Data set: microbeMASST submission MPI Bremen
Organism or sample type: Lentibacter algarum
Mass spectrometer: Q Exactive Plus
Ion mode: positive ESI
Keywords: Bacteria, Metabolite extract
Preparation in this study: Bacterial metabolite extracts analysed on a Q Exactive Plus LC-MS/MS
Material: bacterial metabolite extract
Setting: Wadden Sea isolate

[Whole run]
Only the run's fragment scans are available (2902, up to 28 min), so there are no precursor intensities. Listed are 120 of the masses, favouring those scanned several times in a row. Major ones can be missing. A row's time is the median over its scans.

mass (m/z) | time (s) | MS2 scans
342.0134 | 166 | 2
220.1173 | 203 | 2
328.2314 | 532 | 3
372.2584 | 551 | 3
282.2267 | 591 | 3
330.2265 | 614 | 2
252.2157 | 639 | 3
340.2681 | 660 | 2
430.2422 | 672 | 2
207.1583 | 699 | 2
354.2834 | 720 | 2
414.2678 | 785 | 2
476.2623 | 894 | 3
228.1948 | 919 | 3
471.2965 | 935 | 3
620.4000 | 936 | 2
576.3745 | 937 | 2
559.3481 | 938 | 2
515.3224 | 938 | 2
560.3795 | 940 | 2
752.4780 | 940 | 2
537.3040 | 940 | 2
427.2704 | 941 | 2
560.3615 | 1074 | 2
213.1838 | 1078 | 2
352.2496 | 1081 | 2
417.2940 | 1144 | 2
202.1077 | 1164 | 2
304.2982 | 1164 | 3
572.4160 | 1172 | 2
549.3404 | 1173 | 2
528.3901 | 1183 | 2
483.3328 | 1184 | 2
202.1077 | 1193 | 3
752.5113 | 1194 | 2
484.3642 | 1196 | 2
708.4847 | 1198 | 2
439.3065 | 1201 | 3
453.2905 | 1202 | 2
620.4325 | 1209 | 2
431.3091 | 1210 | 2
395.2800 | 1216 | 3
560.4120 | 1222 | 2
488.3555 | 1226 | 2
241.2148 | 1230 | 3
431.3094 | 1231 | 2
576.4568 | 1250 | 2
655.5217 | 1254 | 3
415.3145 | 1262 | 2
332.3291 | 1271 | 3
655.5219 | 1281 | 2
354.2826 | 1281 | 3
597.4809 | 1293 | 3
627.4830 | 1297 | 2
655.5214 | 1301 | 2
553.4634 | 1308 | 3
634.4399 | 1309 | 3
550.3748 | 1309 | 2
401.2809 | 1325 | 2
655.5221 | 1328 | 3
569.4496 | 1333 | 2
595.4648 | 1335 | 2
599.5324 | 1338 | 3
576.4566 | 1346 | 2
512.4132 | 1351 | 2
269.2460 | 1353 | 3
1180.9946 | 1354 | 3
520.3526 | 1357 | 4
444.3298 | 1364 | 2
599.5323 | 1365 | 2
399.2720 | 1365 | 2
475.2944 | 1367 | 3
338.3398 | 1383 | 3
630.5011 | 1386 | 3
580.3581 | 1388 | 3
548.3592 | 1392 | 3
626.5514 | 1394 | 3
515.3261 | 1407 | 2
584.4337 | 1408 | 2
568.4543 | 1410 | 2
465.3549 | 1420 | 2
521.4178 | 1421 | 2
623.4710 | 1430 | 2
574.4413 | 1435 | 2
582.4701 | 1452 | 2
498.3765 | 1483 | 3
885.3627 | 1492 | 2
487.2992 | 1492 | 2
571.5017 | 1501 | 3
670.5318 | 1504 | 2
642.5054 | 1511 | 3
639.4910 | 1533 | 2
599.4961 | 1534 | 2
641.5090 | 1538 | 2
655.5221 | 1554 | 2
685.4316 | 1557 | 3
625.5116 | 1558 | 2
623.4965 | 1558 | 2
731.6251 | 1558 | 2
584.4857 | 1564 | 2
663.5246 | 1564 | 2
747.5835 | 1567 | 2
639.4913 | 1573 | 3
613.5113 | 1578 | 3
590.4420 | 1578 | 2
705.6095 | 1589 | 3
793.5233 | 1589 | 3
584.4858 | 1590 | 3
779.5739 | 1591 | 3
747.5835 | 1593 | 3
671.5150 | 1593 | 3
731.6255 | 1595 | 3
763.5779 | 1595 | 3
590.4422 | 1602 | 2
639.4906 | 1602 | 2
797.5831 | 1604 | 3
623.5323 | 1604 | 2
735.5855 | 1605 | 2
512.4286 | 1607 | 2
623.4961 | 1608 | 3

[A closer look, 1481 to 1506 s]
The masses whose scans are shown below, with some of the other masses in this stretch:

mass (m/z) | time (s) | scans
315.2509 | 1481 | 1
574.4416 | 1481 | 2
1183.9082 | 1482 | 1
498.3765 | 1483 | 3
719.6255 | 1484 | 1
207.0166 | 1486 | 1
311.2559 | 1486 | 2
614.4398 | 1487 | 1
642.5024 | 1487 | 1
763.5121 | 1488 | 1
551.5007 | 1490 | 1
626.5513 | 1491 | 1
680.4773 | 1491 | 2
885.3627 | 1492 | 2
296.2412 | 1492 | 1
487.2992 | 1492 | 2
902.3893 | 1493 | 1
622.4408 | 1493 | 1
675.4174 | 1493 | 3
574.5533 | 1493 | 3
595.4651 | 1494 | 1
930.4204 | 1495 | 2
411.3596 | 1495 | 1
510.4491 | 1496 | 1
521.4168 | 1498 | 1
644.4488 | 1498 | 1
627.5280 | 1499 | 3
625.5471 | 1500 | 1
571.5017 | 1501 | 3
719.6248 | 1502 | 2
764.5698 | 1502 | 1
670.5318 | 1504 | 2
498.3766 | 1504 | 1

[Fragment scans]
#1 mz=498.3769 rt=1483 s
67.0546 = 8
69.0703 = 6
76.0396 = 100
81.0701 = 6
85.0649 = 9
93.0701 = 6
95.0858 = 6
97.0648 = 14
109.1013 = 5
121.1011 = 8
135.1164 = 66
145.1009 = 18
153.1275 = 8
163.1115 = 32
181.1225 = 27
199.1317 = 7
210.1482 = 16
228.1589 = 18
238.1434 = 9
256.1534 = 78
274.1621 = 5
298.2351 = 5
Likely formula C28H51NO6 ([M+H]+, ion C28H52NO6+).
Assigned peaks:
  256.1534 = C13H22NO4+
  238.1434 = C13H20NO3+
  228.1589 = C12H22NO3+
  210.1482 = C12H20NO2+
  199.1317 = C11H19O3+
  181.1225 = C11H17O2+
  163.1115 = C11H15O+
  153.1275 = C10H17O+
  145.1009 = C11H13+
  135.1164 = C10H15+
  121.1011 = C9H13+
  109.1013 = C8H13+
  97.0648 = C6H9O+
  95.0858 = C7H11+
  93.0701 = C7H9+
  85.0649 = C5H9O+
  81.0701 = C6H9+
  76.0396 = C2H6NO2+
  69.0703 = C5H9+
  67.0546 = C5H7+

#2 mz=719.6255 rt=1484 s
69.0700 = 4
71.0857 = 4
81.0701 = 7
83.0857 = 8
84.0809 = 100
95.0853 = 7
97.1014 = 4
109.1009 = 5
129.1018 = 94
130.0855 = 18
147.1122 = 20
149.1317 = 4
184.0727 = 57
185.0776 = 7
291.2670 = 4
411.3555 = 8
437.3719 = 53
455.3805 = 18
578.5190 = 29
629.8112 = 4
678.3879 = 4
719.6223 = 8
Fragments with one fitting formula: 147.1122 C6H15N2O2+, 129.1018 C6H13N2O+, 109.1009 C8H13+, 95.0853 C7H11+, 84.0809 C5H10N+, 83.0857 C6H11+, 81.0701 C6H9+. Possible markers: 84.0809 (lysine or pipecolate immonium).

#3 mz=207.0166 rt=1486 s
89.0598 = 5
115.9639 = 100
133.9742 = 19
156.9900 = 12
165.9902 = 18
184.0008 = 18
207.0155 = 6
Likely inorganic or metal-containing ion.

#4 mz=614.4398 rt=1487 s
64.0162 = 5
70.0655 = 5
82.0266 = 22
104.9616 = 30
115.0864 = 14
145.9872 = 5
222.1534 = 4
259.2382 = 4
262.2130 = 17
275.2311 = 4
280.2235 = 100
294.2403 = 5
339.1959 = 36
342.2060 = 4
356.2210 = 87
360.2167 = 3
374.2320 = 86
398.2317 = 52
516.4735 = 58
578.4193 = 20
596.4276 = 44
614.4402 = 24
Best ion formula, uncertain: C32H65NNaO6S+.
Assigned peaks:
  614.4402 = precursor
  516.4735 = C32H63NNaO2+ (loss of H2O4S)
  398.2317 = C19H37NNaO4S+
  374.2320 = C17H37NNaO4S+
  356.2210 = C17H35NNaO3S+
  339.1959 = C17H32NaO3S+
  294.2403 = C16H33NNaO2+
  280.2235 = C15H31NNaO2+
  262.2130 = C15H29NNaO+
  145.9872 = C2H5NNaO3S+
  104.9616 = H2NaO3S+
  82.0266 = C2H5NNaO+
  70.0655 = C4H8N+
  64.0162 = C2H3NNa+
Candidates for C32H65NO6S [M+Na]+, with the chance of each:
  19% CC(C)CCCCCCCCCCCC(O)C(CS(=O)(=O)O)NC(=O)C(O)CCCCCCCCCCC(C)C
  81% not listed

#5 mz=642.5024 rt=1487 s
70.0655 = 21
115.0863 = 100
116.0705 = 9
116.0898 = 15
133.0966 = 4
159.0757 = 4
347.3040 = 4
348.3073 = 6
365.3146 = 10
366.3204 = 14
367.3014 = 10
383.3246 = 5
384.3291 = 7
Best ion formula, uncertain: C35H68N3O7+. This ion alone may not settle the call.
Assigned peaks:
  383.3246 = C22H43N2O3+
  365.3146 = C22H41N2O2+
  347.3040 = C22H39N2O+
  116.0705 = C5H10NO2+
  115.0863 = C5H11N2O+
  70.0655 = C4H8N+

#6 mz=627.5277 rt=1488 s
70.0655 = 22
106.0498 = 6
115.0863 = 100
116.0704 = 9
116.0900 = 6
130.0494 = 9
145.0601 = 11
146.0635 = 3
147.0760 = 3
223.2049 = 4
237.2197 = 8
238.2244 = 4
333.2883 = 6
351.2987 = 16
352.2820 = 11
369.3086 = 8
Likely formula C36H70N2O6 ([M+H]+, ion C36H71N2O6+). Likely class: Carboxylic acids and derivatives.
Assigned peaks:
  351.2987 = C21H39N2O2+
  333.2883 = C21H37N2O+
  223.2049 = C15H27O+
  145.0601 = C5H9N2O3+
  130.0494 = C5H8NO3+
  116.0704 = C5H10NO2+
  115.0863 = C5H11N2O+
  106.0498 = C3H8NO3+
  70.0655 = C4H8N+

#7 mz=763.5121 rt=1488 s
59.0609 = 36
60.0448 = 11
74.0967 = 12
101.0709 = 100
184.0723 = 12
Fragments with one fitting formula: 101.0709 C4H9N2O+, 74.0967 C4H12N+, 60.0448 C2H6NO+, 59.0609 C2H7N2+.

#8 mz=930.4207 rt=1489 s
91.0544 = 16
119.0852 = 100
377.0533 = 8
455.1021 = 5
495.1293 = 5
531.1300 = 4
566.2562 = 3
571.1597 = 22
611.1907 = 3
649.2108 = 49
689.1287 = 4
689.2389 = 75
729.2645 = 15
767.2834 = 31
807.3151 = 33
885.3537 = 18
Fragments with one fitting formula: 119.0852 C9H11+, 91.0544 C7H7+. Possible markers: 91.0544 (benzyl or tropylium).

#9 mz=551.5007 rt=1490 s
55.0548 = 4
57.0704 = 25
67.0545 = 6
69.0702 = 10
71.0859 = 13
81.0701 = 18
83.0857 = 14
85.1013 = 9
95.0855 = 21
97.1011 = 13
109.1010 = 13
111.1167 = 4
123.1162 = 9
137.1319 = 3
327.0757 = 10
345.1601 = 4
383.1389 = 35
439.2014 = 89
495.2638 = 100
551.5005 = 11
Composition C35H67O4+; not identified further. Much of the strong signal is not assigned to this ion.

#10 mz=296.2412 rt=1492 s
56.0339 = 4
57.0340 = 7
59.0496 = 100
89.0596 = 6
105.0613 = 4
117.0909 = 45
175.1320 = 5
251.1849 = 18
Likely formula C14H30O5 ([M+NH4]+, ion C14H34NO5+).
Assigned peaks:
  251.1849 = C12H27O5+ (loss of C2H7N)
  117.0909 = C6H13O2+
  89.0596 = C4H9O2+
  59.0496 = C3H7O+
  57.0340 = C3H5O+
Candidates for C14H30O5 [M+NH4]+, with the chance of each:
  27% CCOCC(C)OCC(C)OCC(C)OCC(C)O
  8% 2-[2-[2-(2-ethoxypropoxy)propoxy]propoxy]propan-1-ol, CCOC(C)COC(C)COC(C)COC(C)CO
  3% CCOCCCOCCCOCCCOCCCO (in silico)
  62% not listed

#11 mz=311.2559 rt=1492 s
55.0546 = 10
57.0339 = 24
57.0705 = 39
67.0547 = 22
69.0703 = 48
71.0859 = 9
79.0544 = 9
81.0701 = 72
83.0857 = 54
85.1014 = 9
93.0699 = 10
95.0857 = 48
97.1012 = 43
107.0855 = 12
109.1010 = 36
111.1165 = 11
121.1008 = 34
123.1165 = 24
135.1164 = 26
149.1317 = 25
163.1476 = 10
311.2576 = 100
A weak lead: MG 16:1, C19H36O4, [M+H-H2O]+.
Assigned peaks:
  311.2576 = precursor
  163.1476 = C12H19+ (loss of C7H16O3)
  149.1317 = C11H17+ (loss of C8H18O3)
  135.1164 = C10H15+ (loss of C9H20O3)
  123.1165 = C9H15+ (loss of C10H20O3)
  121.1008 = C9H13+ (loss of C10H22O3)
  111.1165 = C8H15+
  109.1010 = C8H13+
  107.0855 = C8H11+
  97.1012 = C7H13+
  95.0857 = C7H11+
  93.0699 = C7H9+
  85.1014 = C6H13+
  83.0857 = C6H11+
  81.0701 = C6H9+
  79.0544 = C6H7+
  71.0859 = C5H11+
  69.0703 = C5H9+
  67.0547 = C5H7+
  57.0705 = C4H9+
  57.0339 = C3H5O+
  55.0546 = C4H7+

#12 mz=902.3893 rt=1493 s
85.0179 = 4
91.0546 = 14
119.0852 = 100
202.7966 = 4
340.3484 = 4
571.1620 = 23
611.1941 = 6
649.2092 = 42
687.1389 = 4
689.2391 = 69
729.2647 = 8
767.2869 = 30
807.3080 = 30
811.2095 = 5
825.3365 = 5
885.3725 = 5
Best ion formula, uncertain: C53H62NO8P2+. This ion alone may not settle the call.
Assigned peaks:
  807.3080 = C46H51NO8P2+•
  767.2869 = C44H49O8P2+ (loss of C9H13N)
  649.2092 = C35H39O8P2+
  611.1941 = C32H37O8P2+
  119.0852 = C9H11+
  91.0546 = C7H7+

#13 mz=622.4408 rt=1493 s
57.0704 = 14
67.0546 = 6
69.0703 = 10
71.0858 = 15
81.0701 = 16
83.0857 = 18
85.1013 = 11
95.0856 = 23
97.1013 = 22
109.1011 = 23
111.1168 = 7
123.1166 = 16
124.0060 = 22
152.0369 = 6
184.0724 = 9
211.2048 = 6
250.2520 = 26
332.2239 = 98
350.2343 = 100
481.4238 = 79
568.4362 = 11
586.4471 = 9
Composition C32H65NO8P+; not identified further. Likely class: Glycerophospholipids.
Assigned peaks:
  481.4238 = C30H57O4+ (loss of C2H8NO4P)
  250.2520 = C17H32N+
  211.2048 = C14H27O+
  184.0724 = C5H15NO4P+
  123.1166 = C9H15+
  111.1168 = C8H15+
  109.1011 = C8H13+
  97.1013 = C7H13+
  95.0856 = C7H11+
  85.1013 = C6H13+
  83.0857 = C6H11+
  81.0701 = C6H9+
  71.0858 = C5H11+
  69.0703 = C5H9+
  67.0546 = C5H7+
  57.0704 = C4H9+

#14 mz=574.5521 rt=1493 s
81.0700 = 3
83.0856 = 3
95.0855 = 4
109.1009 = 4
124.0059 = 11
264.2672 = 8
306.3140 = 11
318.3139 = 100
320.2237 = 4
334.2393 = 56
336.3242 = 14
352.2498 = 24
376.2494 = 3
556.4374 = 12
A weak lead: Cer 38:2;O2, C38H73NO3, [M+H-H2O]+.
Assigned peaks:
  336.3242 = C22H42NO+
  318.3139 = C22H40N+
  306.3140 = C21H40N+
  264.2672 = C18H34N+

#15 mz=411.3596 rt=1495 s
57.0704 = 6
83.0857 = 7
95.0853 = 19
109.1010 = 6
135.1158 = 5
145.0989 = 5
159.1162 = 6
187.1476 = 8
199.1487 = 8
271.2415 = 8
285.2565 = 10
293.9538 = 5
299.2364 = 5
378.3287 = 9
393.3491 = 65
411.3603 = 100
Composition C29H47O+; not identified further. Likely class: Steroids and steroid derivatives.
Assigned peaks:
  411.3603 = precursor
  378.3287 = C28H42+•
  299.2364 = C21H31O+ (loss of C8H16)
  285.2565 = C21H33+ (loss of C8H14O)
  271.2415 = C20H31+ (loss of C9H16O)
  199.1487 = C15H19+
  187.1476 = C14H19+
  159.1162 = C12H15+
  135.1158 = C10H15+
  109.1010 = C8H13+
  95.0853 = C7H11+
  83.0857 = C6H11+
  57.0704 = C4H9+
Candidates for C29H46O [M+H]+, with the chance of each:
  28% 4,4-Dimethylcholesta-8,14,24-trienol, CC(C)=CCCC(C)C1CC=C2C3=C(CCC21C)C1(C)CCC(O)C(C)(C)C1CC3
  72% not listed

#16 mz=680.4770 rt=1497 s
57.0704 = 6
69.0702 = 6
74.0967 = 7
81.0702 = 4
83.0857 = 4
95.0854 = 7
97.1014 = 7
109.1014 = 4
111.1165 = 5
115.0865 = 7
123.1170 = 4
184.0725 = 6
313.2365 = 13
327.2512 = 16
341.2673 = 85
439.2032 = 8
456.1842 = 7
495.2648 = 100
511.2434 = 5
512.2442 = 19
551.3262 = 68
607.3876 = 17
[M+NH4]+ of C42H63O4P; a weak lead is Tris(2,4-di-tert-butylphenyl)phosphate, CC(C)(C)c1ccc(OP(=O)(Oc2ccc(C(C)(C)C)cc2C(C)(C)C)Oc2ccc(C(C)(C)C)cc2C(C)(C)C)c(C(C)(C)C)c1 or something close to it.
Assigned peaks:
  607.3876 = C38H56O4P+ (loss of C4H11N)
  551.3262 = C34H48O4P+ (loss of C8H19N)
  495.2648 = C30H40O4P+ (loss of C12H27N)
  439.2032 = C26H32O4P+
  184.0725 = C5H15NO4P+
  123.1170 = C9H15+
  111.1165 = C8H15+
  109.1014 = C8H13+
  97.1014 = C7H13+
  95.0854 = C7H11+
  83.0857 = C6H11+
  81.0702 = C6H9+
  69.0702 = C5H9+
  57.0704 = C4H9+
Candidates for C42H63O4P [M+NH4]+, with the chance of each:
  36% Tris(2,4-di-tert-butylphenyl)phosphate, CC(C)(C)c1ccc(OP(=O)(Oc2ccc(C(C)(C)C)cc2C(C)(C)C)Oc2ccc(C(C)(C)C)cc2C(C)(C)C)c(C(C)(C)C)c1
  4% tris(3,5-ditert-butylphenyl) phosphate, CC(C)(C)c1cc(OP(=O)(Oc2cc(C(C)(C)C)cc(C(C)(C)C)c2)Oc2cc(C(C)(C)C)cc(C(C)(C)C)c2)cc(C(C)(C)C)c1
  60% not listed

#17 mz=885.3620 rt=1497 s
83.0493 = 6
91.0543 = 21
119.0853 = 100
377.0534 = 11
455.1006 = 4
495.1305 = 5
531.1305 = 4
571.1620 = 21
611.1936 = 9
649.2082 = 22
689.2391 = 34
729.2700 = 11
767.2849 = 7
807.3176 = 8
Tentatively CC(C)(c1ccccc1)c1ccc(OP2(=O)OCC3(CO2)COP(=O)(Oc2ccc(C(C)(C)c4ccccc4)cc2C(C)(C)c2ccccc2)OC3)c(C(C)(C)c2ccccc2)c1 (C53H58O8P2, [M+H]+).
Assigned peaks:
  807.3176 = C47H53O8P2+ (loss of C6H6)
  767.2849 = C51H45O3P2+
  729.2700 = C41H47O8P2+ (loss of C12H12)
  689.2391 = C38H43O8P2+ (loss of C15H16)
  649.2082 = C35H39O8P2+
  611.1936 = C32H37O8P2+
  571.1620 = C29H33O8P2+
  531.1305 = C26H29O8P2+
  495.1305 = C23H29O8P2+
  377.0534 = C14H19O8P2+
  119.0853 = C9H11+
  91.0543 = C7H7+
  83.0493 = C5H7O+
Candidates for C53H58O8P2 [M+H]+, with the chance of each:
  58% CC(C)(c1ccccc1)c1ccc(OP2(=O)OCC3(CO2)COP(=O)(Oc2ccc(C(C)(C)c4ccccc4)cc2C(C)(C)c2ccccc2)OC3)c(C(C)(C)c2ccccc2)c1
  42% not listed

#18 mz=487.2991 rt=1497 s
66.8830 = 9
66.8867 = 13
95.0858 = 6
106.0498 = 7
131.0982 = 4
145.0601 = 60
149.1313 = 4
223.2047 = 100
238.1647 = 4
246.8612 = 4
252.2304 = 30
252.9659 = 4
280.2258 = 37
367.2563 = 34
Likely formula C24H42N2O8 ([M+H]+, ion C24H43N2O8+).
Assigned peaks:
  280.2258 = C17H30NO2+
  238.1647 = C10H24NO5+
  223.2047 = C15H27O+
  149.1313 = C11H17+
  145.0601 = C5H9N2O3+
  106.0498 = C3H8NO3+
  95.0858 = C7H11+

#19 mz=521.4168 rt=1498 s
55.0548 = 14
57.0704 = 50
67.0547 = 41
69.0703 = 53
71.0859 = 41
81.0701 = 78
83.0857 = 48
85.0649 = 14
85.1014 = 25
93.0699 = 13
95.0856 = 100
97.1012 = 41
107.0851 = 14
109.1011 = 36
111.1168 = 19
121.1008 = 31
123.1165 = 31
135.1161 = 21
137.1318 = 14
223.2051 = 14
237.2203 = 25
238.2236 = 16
Best ion formula, uncertain: C32H57O5+.
Assigned peaks:
  237.2203 = C16H29O+
  223.2051 = C15H27O+
  137.1318 = C10H17+
  135.1161 = C10H15+
  123.1165 = C9H15+
  121.1008 = C9H13+
  111.1168 = C8H15+
  109.1011 = C8H13+
  107.0851 = C8H11+
  97.1012 = C7H13+
  95.0856 = C7H11+
  93.0699 = C7H9+
  85.1014 = C6H13+
  85.0649 = C5H9O+
  83.0857 = C6H11+
  81.0701 = C6H9+
  71.0859 = C5H11+
  69.0703 = C5H9+
  67.0547 = C5H7+
  57.0704 = C4H9+
  55.0548 = C4H7+

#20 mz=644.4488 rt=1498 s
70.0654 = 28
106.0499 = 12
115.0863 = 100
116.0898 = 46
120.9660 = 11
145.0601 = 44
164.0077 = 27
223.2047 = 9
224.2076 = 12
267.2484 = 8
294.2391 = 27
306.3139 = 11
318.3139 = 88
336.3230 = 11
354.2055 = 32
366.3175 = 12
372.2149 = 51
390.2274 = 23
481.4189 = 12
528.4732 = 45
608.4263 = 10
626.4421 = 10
Best ion formula, uncertain: C36H63NNaO7+. This ion alone may not settle the call.
Assigned peaks:
  528.4732 = C33H63NNaO2+ (loss of C3O5)
  390.2274 = C22H32NO5+
  372.2149 = C20H31NNaO4+
  354.2055 = C22H28NO3+
  336.3230 = C20H43NNaO+
  294.2391 = C16H33NNaO2+
  223.2047 = C15H27O+
  164.0077 = C6H5NaO4+•
  106.0499 = C3H8NO3+
  70.0654 = C4H8N+

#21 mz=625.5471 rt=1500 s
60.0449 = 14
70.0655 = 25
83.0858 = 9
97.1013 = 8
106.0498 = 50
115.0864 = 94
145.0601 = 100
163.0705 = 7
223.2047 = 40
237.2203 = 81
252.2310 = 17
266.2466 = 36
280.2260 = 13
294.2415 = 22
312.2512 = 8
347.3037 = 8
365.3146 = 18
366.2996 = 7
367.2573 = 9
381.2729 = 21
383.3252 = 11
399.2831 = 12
[M+H]+ of C37H72N2O5; a weak lead is CCCCCCCCCCCCCCCC(=O)OC(CCCCCCCC)CCCCCCC(=O)NC(CCCN)C(=O)O or something close to it. Likely class: Carboxylic acids and derivatives.
Assigned peaks:
  399.2831 = C21H39N2O5+
  383.3252 = C22H43N2O3+
  366.2996 = C22H40NO3+
  365.3146 = C22H41N2O2+
  294.2415 = C18H32NO2+
  280.2260 = C17H30NO2+
  266.2466 = C17H32NO+
  252.2310 = C16H30NO+
  237.2203 = C16H29O+
  223.2047 = C15H27O+
  163.0705 = C5H11N2O4+
  145.0601 = C5H9N2O3+
  115.0864 = C5H11N2O+
  106.0498 = C3H8NO3+
  97.1013 = C7H13+
  83.0858 = C6H11+
  70.0655 = C4H8N+
  60.0449 = C2H6NO+

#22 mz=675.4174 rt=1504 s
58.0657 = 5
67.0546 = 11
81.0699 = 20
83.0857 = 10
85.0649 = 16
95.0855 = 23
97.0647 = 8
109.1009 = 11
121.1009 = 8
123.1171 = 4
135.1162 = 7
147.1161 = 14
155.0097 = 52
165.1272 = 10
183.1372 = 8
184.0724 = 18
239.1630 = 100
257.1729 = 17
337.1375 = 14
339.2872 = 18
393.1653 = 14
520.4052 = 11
Fragments with one fitting formula: 165.1272 C11H17O+, 147.1161 C11H15+, 135.1162 C10H15+, 121.1009 C9H13+, 109.1009 C8H13+, 97.0647 C6H9O+, 95.0855 C7H11+, 85.0649 C5H9O+, 83.0857 C6H11+, 81.0699 C6H9+, 67.0546 C5H7+. Candidate ion formulas, none certain: C33H65NaO10P+, score 0.12.

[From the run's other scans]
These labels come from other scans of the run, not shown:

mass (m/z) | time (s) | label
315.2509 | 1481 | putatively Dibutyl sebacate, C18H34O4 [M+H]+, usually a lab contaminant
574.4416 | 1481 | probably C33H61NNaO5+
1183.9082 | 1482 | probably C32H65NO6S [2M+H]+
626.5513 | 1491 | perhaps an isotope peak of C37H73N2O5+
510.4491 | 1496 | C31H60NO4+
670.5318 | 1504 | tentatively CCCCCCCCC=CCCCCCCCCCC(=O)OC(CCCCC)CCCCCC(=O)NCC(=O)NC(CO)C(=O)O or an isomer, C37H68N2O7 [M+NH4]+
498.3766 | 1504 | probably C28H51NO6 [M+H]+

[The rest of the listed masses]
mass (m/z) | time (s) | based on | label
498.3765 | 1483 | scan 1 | probably C28H51NO6 [M+H]+
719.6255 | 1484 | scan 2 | unlabelled
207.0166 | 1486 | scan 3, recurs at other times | probably an inorganic or metal-containing ion (perhaps background, or a peak's tail)
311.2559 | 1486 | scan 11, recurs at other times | tentatively MG 16:1, C19H36O4 [M+H-H2O]+ (perhaps background, or a peak's tail)
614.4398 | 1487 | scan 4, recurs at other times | tentatively C32H65NNaO6S+ (perhaps background, or a peak's tail)
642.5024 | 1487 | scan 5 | tentatively C35H68N3O7+
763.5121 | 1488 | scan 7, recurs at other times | unlabelled (perhaps background, or a peak's tail)
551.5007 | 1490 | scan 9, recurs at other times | probably C35H67O4+ (the spectrum may be mixed) (perhaps background, or a peak's tail)
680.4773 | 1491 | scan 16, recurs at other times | tentatively Tris(2,4-di-tert-butylphenyl)phosphate or an isomer, C42H63O4P [M+NH4]+, usually a lab contaminant (perhaps background, or a peak's tail)
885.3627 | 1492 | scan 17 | tentatively CC(C)(c1ccccc1)c1ccc(OP2(=O)OCC3(CO2)COP(=O)(Oc2ccc(C(C)(C)c4ccccc4)cc2C(C)(C)c2ccccc2)OC3)c(C(C)(C)c2ccccc2)c1, C53H58O8P2 [M+H]+, usually a lab contaminant
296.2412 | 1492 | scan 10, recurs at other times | probably C14H30O5 [M+NH4]+ (perhaps background, or a peak's tail)
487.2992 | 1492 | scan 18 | probably C24H42N2O8 [M+H]+
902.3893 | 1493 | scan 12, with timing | probably [M+NH4]+ of the molecule that gives 885.3627 (C53H58O8P2), usually a lab contaminant
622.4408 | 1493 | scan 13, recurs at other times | C32H65NO8P+ (perhaps background, or a peak's tail)
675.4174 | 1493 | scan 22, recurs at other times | unlabelled (perhaps background, or a peak's tail)
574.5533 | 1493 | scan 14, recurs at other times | tentatively Cer 38:2;O2, C38H73NO3 [M+H-H2O]+ (perhaps background, or a peak's tail)
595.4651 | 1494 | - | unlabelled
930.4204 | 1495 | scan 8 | unlabelled
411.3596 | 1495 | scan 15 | C29H47O+
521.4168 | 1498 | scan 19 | tentatively C32H57O5+
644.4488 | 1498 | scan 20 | tentatively C36H63NNaO7+
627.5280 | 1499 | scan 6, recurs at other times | probably C36H70N2O6 [M+H]+ (perhaps background, or a peak's tail)
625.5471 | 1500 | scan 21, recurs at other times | tentatively CCCCCCCCCCCCCCCC(=O)OC(CCCCCCCC)CCCCCCC(=O)NC(CCCN)C(=O)O or an isomer, C37H72N2O5 [M+H]+ (perhaps background, or a peak's tail)
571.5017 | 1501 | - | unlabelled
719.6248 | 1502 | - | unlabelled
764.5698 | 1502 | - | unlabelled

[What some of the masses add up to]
- At 1492 s, 2 masses probably come from one molecule, tentatively CC(C)(c1ccccc1)c1ccc(OP2(=O)OCC3(CO2)COP(=O)(Oc2ccc(C(C)(C)c4ccccc4)cc2C(C)(C)c2ccccc2)OC3)c(C(C)(C)c2ccccc2)c1 (C53H58O8P2), usually a lab contaminant: 885.3627 [M+H]+ and 902.3893 [M+NH4]+.